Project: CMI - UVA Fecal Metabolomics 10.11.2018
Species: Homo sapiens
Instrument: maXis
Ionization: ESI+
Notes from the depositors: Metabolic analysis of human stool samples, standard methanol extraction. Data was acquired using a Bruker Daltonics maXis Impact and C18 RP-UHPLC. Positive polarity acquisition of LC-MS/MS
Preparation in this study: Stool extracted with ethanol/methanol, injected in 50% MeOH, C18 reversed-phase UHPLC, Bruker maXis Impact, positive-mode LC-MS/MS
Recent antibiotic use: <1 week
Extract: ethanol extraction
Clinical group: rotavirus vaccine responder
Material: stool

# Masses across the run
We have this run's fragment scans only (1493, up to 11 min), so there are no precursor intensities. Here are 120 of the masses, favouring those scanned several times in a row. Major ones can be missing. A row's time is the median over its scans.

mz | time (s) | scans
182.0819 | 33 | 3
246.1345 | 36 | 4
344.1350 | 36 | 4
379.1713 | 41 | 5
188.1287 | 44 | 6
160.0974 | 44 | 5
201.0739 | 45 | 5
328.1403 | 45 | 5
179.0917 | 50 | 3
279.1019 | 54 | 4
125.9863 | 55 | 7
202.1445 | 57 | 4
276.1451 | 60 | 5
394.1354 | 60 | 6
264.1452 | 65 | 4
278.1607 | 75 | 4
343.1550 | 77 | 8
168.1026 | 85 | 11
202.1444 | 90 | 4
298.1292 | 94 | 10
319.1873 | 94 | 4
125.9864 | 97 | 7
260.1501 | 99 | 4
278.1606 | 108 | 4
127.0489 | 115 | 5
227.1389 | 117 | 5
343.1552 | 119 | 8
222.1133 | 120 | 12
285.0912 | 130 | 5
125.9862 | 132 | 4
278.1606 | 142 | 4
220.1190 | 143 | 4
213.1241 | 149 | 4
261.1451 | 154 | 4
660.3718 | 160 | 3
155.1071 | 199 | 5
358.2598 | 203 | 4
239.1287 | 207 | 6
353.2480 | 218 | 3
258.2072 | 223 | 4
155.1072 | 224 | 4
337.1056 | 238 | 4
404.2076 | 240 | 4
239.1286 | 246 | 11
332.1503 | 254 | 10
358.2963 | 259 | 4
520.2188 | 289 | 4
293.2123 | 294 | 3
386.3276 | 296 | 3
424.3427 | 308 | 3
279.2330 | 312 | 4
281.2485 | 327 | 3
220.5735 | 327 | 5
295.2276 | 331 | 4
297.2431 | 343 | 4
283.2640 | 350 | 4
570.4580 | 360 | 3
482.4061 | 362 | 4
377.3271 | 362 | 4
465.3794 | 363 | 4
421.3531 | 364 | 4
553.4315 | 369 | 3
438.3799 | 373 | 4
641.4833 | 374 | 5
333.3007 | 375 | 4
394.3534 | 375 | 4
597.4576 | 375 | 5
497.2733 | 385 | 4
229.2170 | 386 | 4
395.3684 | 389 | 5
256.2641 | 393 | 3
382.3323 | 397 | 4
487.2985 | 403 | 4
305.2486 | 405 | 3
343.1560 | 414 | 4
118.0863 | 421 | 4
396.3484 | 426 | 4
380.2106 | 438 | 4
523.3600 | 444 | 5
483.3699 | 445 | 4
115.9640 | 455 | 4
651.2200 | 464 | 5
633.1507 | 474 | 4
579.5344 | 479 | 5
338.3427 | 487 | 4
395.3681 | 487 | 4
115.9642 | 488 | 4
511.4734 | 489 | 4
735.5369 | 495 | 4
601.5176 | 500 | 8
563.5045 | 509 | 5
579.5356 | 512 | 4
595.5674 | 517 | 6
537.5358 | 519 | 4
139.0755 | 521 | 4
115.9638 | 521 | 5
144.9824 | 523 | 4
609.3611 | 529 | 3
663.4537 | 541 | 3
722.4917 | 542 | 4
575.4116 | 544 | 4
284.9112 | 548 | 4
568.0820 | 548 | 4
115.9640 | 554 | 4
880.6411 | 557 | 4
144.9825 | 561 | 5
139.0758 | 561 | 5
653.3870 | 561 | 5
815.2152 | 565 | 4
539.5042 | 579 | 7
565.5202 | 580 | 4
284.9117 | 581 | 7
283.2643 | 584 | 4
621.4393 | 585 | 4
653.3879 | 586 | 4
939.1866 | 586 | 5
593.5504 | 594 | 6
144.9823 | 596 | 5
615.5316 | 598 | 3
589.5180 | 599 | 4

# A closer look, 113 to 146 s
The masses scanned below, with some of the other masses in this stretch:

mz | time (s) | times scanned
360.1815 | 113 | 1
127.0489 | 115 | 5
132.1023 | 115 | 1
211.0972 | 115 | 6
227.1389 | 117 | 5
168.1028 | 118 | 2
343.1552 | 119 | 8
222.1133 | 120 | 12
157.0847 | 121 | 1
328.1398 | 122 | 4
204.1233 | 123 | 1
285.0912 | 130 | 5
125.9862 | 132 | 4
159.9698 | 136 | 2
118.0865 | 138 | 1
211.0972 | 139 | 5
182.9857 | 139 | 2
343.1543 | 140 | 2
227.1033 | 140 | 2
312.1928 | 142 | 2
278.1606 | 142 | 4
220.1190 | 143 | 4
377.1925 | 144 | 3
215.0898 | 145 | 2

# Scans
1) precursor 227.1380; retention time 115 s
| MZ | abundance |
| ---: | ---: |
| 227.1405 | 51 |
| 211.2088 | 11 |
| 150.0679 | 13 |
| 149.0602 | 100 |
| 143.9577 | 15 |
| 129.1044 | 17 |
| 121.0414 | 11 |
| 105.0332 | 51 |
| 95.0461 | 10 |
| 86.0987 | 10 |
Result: Ion formula probably C11H19N2O3+. A better scan would help confirm this.
Peaks: 227.1405 C11H19N2O3+ (precursor); 150.0679 C9H10O2+•; 149.0602 C9H9O2+; 105.0332 C7H5O+

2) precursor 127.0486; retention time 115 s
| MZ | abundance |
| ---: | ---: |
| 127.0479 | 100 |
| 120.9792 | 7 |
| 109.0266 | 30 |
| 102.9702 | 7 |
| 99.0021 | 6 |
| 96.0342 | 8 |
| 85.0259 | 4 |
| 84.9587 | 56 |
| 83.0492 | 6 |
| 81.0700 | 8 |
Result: No formula scored well. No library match.

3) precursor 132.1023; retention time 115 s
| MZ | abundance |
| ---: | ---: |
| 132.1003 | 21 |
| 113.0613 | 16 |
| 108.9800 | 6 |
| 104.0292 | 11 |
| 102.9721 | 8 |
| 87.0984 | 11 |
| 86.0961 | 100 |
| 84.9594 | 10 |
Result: Tentatively Leucine, CC(C)CC(N)C(=O)O or a related isomer (C6H13NO2, [M+H]+). Class: Carboxylic acids and derivatives. A better scan would help confirm this.
Peaks: 86.0961 C5H12N+ (CH2O2 lost)

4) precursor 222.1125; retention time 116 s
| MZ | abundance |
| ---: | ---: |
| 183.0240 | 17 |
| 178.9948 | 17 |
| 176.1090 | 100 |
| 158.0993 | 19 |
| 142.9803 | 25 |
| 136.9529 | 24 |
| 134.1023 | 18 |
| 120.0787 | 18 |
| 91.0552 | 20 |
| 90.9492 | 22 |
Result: C12H16NO3+; most likely C12H15NO3 as [M+H]+. No structure assigned. Some main peaks are unassigned, so the spectrum may be mixed.

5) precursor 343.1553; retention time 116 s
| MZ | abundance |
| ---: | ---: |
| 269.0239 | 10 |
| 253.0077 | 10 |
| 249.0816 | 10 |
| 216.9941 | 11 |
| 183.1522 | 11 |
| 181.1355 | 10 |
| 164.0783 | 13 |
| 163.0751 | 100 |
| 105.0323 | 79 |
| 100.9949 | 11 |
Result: [M+H]+ of C20H22O5; probably Di(propylene glycol) dibenzoate, CC(COCC(C)OC(=O)c1ccccc1)OC(=O)c1ccccc1 or a near isomer.

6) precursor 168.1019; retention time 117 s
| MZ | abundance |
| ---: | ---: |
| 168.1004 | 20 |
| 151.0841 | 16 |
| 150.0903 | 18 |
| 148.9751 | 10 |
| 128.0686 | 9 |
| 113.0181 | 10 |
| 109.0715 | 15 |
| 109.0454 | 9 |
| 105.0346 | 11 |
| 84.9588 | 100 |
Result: C9H14NO2+; most likely C9H13NO2 as [M+H]+. No structure assigned. Some main peaks are unassigned, so the spectrum may be mixed.

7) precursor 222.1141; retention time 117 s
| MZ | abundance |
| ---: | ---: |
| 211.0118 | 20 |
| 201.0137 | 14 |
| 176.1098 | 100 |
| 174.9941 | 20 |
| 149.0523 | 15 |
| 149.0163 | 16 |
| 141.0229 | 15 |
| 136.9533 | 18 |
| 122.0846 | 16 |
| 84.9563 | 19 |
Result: The ion is C12H16NO3+. A better scan would help confirm this. Some main peaks are unassigned, so the spectrum may be mixed.

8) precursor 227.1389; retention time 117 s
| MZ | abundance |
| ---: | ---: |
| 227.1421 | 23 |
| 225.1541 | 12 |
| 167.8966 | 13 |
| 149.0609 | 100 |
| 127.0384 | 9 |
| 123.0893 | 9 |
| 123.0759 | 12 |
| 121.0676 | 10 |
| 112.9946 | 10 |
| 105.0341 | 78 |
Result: Ion formula probably C11H19N2O3+. A better scan would help confirm this.
Peaks: 149.0609 C9H9O2+; 127.0384 C6H7O3+ (C5H12N2 lost); 123.0759 C3H11N2O3+ (C8H8 lost); 105.0341 C7H5O+

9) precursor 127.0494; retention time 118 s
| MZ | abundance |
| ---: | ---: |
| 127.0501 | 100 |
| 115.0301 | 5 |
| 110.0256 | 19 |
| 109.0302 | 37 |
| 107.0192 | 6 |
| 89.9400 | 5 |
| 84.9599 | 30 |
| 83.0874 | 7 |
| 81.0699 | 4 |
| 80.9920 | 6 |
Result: Ion formula probably C5H7N2O2+. A better scan would help confirm this.

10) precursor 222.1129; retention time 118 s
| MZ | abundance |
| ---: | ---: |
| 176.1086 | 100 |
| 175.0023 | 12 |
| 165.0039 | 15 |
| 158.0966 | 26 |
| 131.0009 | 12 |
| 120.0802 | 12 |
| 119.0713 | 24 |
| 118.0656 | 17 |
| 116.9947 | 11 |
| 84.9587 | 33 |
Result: C12H16NO3+; most likely C12H15NO3 as [M+H]+. No structure assigned.

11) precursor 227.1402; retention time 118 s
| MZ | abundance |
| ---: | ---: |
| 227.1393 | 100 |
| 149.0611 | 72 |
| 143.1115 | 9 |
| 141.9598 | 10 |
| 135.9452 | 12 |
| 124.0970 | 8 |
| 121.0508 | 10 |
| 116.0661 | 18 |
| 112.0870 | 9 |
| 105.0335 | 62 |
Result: Ion formula probably C11H19N2O3+. A better scan would help confirm this.

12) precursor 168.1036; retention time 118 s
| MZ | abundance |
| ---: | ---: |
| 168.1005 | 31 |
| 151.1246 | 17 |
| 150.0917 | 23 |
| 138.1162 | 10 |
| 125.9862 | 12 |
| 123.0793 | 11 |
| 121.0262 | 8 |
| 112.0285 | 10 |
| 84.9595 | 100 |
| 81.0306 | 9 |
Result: Ion formula probably C9H14NO2+. A better scan would help confirm this. Some main peaks are unassigned, so the spectrum may be mixed.

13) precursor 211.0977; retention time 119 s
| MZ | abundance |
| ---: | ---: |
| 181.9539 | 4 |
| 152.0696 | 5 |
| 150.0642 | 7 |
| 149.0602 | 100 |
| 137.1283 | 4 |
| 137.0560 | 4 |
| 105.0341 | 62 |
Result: Likely 2-(2-Hydroxyethoxy)ethyl benzoate, O=C(OCCOCCO)c1ccccc1 (C11H14O4, [M+H]+). Class: Benzene and substituted derivatives. A better scan would help confirm this.
Structure candidates for C11H14O4 [M+H]+, most likely first: 74% 2-(2-Hydroxyethoxy)ethyl benzoate, O=C(OCCOCCO)c1ccccc1; 26% other
Peaks: 149.0602 C9H9O2+ (C2H6O2 lost); 105.0341 C7H5O+ benzoyl

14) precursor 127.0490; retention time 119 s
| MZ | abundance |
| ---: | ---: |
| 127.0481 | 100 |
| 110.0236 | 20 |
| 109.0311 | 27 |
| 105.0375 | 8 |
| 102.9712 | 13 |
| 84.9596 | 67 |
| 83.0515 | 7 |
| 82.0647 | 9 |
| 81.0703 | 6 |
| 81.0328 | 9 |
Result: By mass alone: 110.0236 C5H4NO2+. No formula scored well. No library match.

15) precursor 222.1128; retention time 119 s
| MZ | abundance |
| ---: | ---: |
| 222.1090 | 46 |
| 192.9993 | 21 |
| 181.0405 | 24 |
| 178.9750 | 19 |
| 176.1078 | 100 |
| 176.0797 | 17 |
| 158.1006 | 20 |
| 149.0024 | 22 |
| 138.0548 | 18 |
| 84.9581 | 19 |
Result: C12H16NO3+; most likely C12H15NO3 as [M+H]+. No structure assigned. Some main peaks are unassigned, so the spectrum may be mixed.

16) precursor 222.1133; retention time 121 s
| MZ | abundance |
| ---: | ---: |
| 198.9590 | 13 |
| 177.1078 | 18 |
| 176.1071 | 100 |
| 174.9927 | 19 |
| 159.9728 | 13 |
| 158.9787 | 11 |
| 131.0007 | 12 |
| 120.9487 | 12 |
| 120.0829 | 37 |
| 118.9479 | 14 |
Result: C12H16NO3+; most likely C12H15NO3 as [M+H]+. No structure assigned. Some main peaks are unassigned, so the spectrum may be mixed.

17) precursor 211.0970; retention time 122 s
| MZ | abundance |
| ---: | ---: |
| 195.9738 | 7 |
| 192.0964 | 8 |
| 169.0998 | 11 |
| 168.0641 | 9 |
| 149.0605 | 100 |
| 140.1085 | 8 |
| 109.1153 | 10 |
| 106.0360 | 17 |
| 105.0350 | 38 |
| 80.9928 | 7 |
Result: C11H15O4+; most likely C11H14O4 as [M+H]+. No structure assigned. Class: Benzene and substituted derivatives.
Structure candidates for C11H14O4 [M+H]+, most likely first: 48% 2-(2-Hydroxyethoxy)ethyl benzoate, O=C(OCCOCCO)c1ccccc1; 52% other
Peaks: 149.0605 C9H9O2+ (C2H6O2 lost)

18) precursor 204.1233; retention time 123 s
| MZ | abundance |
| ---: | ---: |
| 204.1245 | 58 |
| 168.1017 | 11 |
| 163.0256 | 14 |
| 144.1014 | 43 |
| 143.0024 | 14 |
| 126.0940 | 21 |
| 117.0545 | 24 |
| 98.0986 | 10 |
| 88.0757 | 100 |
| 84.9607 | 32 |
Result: The ion is C9H18NO4+.
Peaks: 204.1245 C9H18NO4+ (precursor); 168.1017 C9H14NO2+ (2 H2O lost); 144.1014 C7H14NO2+ (C2H4O2 lost); 117.0545 C5H9O3+ (C4H9NO lost); 88.0757 C4H10NO+ (C5H8O3 lost)

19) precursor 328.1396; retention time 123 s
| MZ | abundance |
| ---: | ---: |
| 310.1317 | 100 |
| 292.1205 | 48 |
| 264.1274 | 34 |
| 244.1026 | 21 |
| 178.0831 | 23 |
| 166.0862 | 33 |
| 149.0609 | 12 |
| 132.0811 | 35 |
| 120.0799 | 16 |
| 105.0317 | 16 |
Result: C15H22NO7+; most likely C15H21NO7 as [M+H]+. No structure assigned.

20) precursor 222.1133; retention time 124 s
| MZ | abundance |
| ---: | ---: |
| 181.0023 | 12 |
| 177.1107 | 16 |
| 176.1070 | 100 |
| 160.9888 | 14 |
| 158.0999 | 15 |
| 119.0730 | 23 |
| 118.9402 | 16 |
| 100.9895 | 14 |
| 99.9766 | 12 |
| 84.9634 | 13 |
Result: C12H16NO3+; most likely C12H15NO3 as [M+H]+. No structure assigned. Some main peaks are unassigned, so the spectrum may be mixed.

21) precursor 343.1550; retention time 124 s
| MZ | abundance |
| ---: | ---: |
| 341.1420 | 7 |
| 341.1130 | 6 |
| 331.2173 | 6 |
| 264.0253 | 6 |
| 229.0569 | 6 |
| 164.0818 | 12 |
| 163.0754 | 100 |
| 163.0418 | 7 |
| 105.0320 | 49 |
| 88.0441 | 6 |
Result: Tentatively Di(propylene glycol) dibenzoate, CC(COCC(C)OC(=O)c1ccccc1)OC(=O)c1ccccc1 or a related isomer (C20H22O5, [M+H]+). A better scan would help confirm this.
Structure candidates for C20H22O5 [M+H]+, most likely first: 37% Di(propylene glycol) dibenzoate, CC(COCC(C)OC(=O)c1ccccc1)OC(=O)c1ccccc1; 20% 2-(2-benzoyloxypropoxy)propyl benzoate, CC(COC(=O)c1ccccc1)OCC(C)OC(=O)c1ccccc1; 10% 3-(3-benzoyloxypropoxy)propyl benzoate, O=C(OCCCOCCCOC(=O)c1ccccc1)c1ccccc1; 33% other
Peaks: 163.0754 C10H11O2+ (C10H12O3 lost)

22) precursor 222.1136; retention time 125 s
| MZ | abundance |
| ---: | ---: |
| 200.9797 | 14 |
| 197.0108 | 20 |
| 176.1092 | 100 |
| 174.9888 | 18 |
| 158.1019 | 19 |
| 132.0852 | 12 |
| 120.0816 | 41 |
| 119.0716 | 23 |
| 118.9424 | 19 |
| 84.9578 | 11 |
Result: C12H16NO3+; most likely C12H15NO3 as [M+H]+. No structure assigned.

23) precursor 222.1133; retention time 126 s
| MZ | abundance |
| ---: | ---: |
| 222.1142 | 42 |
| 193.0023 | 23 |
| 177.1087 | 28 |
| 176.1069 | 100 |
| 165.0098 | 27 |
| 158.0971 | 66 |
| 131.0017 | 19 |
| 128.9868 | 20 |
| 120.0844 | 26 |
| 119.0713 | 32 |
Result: C12H16NO3+; most likely C12H15NO3 as [M+H]+. No structure assigned. Some main peaks are unassigned, so the spectrum may be mixed.

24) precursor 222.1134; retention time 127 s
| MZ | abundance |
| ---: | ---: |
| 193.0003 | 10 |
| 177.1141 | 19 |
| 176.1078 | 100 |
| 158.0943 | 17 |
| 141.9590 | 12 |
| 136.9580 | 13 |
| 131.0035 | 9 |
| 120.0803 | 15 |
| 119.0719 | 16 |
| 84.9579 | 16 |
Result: C12H16NO3+; most likely C12H15NO3 as [M+H]+. No structure assigned.
Peaks: 176.1078 C11H14NO+ (CH2O2 lost); 120.0803 C8H10N+ (C4H6O3 lost); 119.0719 C8H9N+•

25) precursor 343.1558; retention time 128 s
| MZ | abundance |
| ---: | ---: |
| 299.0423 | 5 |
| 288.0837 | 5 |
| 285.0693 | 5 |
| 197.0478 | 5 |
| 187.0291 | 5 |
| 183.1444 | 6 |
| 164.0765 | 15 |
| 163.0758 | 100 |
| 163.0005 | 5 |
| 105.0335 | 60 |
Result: Tentatively Di(propylene glycol) dibenzoate, CC(COCC(C)OC(=O)c1ccccc1)OC(=O)c1ccccc1 or a related isomer (C20H22O5, [M+H]+).
Structure candidates for C20H22O5 [M+H]+, most likely first: 41% Di(propylene glycol) dibenzoate, CC(COCC(C)OC(=O)c1ccccc1)OC(=O)c1ccccc1; 22% 2-(2-benzoyloxypropoxy)propyl benzoate, CC(COC(=O)c1ccccc1)OCC(C)OC(=O)c1ccccc1; 11% 3-(3-benzoyloxypropoxy)propyl benzoate, O=C(OCCCOCCCOC(=O)c1ccccc1)c1ccccc1; 26% other
Peaks: 163.0758 C10H11O2+ (C10H12O3 lost); 105.0335 C7H5O+

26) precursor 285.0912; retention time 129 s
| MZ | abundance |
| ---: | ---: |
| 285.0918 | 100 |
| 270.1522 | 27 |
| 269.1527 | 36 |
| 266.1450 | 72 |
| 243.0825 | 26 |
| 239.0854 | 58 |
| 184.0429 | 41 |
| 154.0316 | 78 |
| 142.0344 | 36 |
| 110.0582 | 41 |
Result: Losses from the precursor: CH2O2 to 239.0854. No formula scored well. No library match.

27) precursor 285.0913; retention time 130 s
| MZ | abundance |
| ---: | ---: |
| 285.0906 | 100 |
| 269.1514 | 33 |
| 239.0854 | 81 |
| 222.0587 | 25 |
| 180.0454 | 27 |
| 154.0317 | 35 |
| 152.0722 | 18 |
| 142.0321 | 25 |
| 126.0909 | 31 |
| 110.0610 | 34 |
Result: Ion formula probably C12H17N2O4S+.
Peaks: 285.0906 C12H17N2O4S+ (precursor); 239.0854 C11H15N2O2S+ (CH2O2 lost); 222.0587 C11H12NO2S+ (CH5NO2 lost); 154.0317 C7H8NOS+ (C5H9NO3 lost); 142.0321 C6H8NOS+ (C6H9NO3 lost); 126.0909 C7H12NO+ (C5H5NO3S lost); 110.0610 C6H8NO+ (C6H9NO3S lost)

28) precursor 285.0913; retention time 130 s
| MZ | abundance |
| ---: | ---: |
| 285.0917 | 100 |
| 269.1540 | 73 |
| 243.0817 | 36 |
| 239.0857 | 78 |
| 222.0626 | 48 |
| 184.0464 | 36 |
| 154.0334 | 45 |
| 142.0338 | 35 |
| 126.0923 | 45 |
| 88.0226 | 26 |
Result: Ion formula probably C12H17N2O4S+.
Peaks: 285.0917 C12H17N2O4S+ (precursor); 243.0817 C10H15N2O3S+ (C2H2O lost); 239.0857 C11H15N2O2S+ (CH2O2 lost); 222.0626 C10H10N2O4+•; 154.0334 C7H8NOS+ (C5H9NO3 lost); 126.0923 C7H12NO+ (C5H5NO3S lost); 88.0226 C3H6NS+ (C9H11NO4 lost)

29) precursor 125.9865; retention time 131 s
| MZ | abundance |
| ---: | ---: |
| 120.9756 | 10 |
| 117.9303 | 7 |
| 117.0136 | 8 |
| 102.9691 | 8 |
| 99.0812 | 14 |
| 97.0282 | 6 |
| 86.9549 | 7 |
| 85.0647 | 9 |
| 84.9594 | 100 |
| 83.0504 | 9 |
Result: Likely calcium adduct ion: CaC3H4NO2+. A better scan would help confirm this.

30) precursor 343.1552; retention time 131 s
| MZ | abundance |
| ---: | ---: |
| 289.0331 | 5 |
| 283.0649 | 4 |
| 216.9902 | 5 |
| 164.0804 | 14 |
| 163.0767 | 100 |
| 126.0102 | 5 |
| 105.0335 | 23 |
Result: [M+H]+ of C20H22O5; best candidate, uncertain: Di(propylene glycol) dibenzoate, CC(COCC(C)OC(=O)c1ccccc1)OC(=O)c1ccccc1. Class: Benzene and substituted derivatives.
Structure candidates for C20H22O5 [M+H]+, most likely first: 52% Di(propylene glycol) dibenzoate, CC(COCC(C)OC(=O)c1ccccc1)OC(=O)c1ccccc1; 9% 2-(2-benzoyloxypropoxy)propyl benzoate, CC(COC(=O)c1ccccc1)OCC(C)OC(=O)c1ccccc1; 8% 3-(3-benzoyloxypropoxy)propyl benzoate, O=C(OCCCOCCCOC(=O)c1ccccc1)c1ccccc1; 31% other
Peaks: 163.0767 C10H11O2+ (C10H12O3 lost); 105.0335 C7H5O+

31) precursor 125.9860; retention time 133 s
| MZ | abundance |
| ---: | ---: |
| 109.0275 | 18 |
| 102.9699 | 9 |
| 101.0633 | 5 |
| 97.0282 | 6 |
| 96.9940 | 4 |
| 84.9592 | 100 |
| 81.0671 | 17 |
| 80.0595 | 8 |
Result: Likely calcium adduct ion: CaC3H4NO2+.

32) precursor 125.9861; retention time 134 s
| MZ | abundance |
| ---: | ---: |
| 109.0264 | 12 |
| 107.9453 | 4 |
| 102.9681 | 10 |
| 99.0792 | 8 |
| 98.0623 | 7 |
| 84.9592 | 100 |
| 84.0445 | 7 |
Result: Likely calcium adduct ion: CaC3H4NO2+.

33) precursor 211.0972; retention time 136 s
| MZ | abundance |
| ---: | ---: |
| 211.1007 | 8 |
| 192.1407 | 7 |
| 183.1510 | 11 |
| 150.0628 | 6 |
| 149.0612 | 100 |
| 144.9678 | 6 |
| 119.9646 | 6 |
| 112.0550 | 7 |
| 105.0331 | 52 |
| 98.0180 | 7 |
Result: C11H15O4+; most likely C11H14O4 as [M+H]+. No structure assigned. Some main peaks are unassigned, so the spectrum may be mixed.

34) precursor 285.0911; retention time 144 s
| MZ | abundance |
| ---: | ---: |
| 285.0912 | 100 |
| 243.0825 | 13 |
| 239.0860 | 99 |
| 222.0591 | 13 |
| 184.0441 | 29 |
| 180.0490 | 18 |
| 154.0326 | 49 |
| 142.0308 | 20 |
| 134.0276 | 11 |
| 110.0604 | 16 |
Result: C12H17N2O4S+; most likely C12H16N2O4S as [M+H]+. No structure assigned. Class: Carboxylic acids and derivatives.
Structure candidates for C12H16N2O4S [M+H]+, most likely first: 20% CC(=O)Nc1ccc(O)c(SCCC(N)C(=O)O)c1 (in silico); 80% other
Peaks: 285.0912 C12H17N2O4S+ (precursor); 239.0860 C11H15N2O2S+ (CH2O2 lost); 222.0591 C11H12NO2S+ (CH5NO2 lost); 184.0441 C8H10NO2S+ (C4H7NO2 lost); 180.0490 C9H10NOS+ (C3H7NO3 lost); 154.0326 C7H8NOS+ (C5H9NO3 lost); 134.0276 C4H8NO2S+ (C8H9NO2 lost); 110.0604 C6H8NO+ (C6H9NO3S lost)

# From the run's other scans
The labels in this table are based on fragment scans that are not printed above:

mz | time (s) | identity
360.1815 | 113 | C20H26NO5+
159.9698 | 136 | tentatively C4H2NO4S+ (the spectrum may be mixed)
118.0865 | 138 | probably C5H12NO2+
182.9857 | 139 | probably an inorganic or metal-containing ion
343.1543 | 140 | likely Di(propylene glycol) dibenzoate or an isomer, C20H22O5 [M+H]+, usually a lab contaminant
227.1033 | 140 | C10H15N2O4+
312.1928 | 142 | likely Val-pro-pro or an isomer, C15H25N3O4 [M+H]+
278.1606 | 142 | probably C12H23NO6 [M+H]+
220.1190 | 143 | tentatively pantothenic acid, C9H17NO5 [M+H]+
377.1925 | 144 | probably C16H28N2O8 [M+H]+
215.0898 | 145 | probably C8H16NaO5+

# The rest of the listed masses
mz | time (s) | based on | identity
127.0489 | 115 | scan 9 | tentatively C5H7N2O2+
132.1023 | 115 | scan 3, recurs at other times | tentatively Leucine or an isomer, C6H13NO2 [M+H]+ (perhaps background, or a peak's tail)
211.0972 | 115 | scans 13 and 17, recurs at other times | likely 2-(2-Hydroxyethoxy)ethyl benzoate, C11H14O4 [M+H]+, usually a lab contaminant (perhaps background, or a peak's tail)
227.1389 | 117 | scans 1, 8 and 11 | tentatively C11H19N2O3+
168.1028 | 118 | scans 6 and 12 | probably C9H13NO2 [M+H]+ (the spectrum may be mixed)
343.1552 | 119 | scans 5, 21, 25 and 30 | likely Di(propylene glycol) dibenzoate or an isomer, C20H22O5 [M+H]+, usually a lab contaminant
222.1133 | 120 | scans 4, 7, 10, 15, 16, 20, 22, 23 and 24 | probably C12H15NO3 [M+H]+ (the spectrum may be mixed)
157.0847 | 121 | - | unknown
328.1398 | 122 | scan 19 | probably C15H21NO7 [M+H]+
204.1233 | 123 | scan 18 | C9H18NO4+
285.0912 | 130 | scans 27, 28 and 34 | probably C12H16N2O4S [M+H]+
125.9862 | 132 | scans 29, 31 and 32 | probably a calcium adduct ion
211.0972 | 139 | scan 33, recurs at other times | probably C11H14O4 [M+H]+ (the spectrum may be mixed) (perhaps background, or a peak's tail)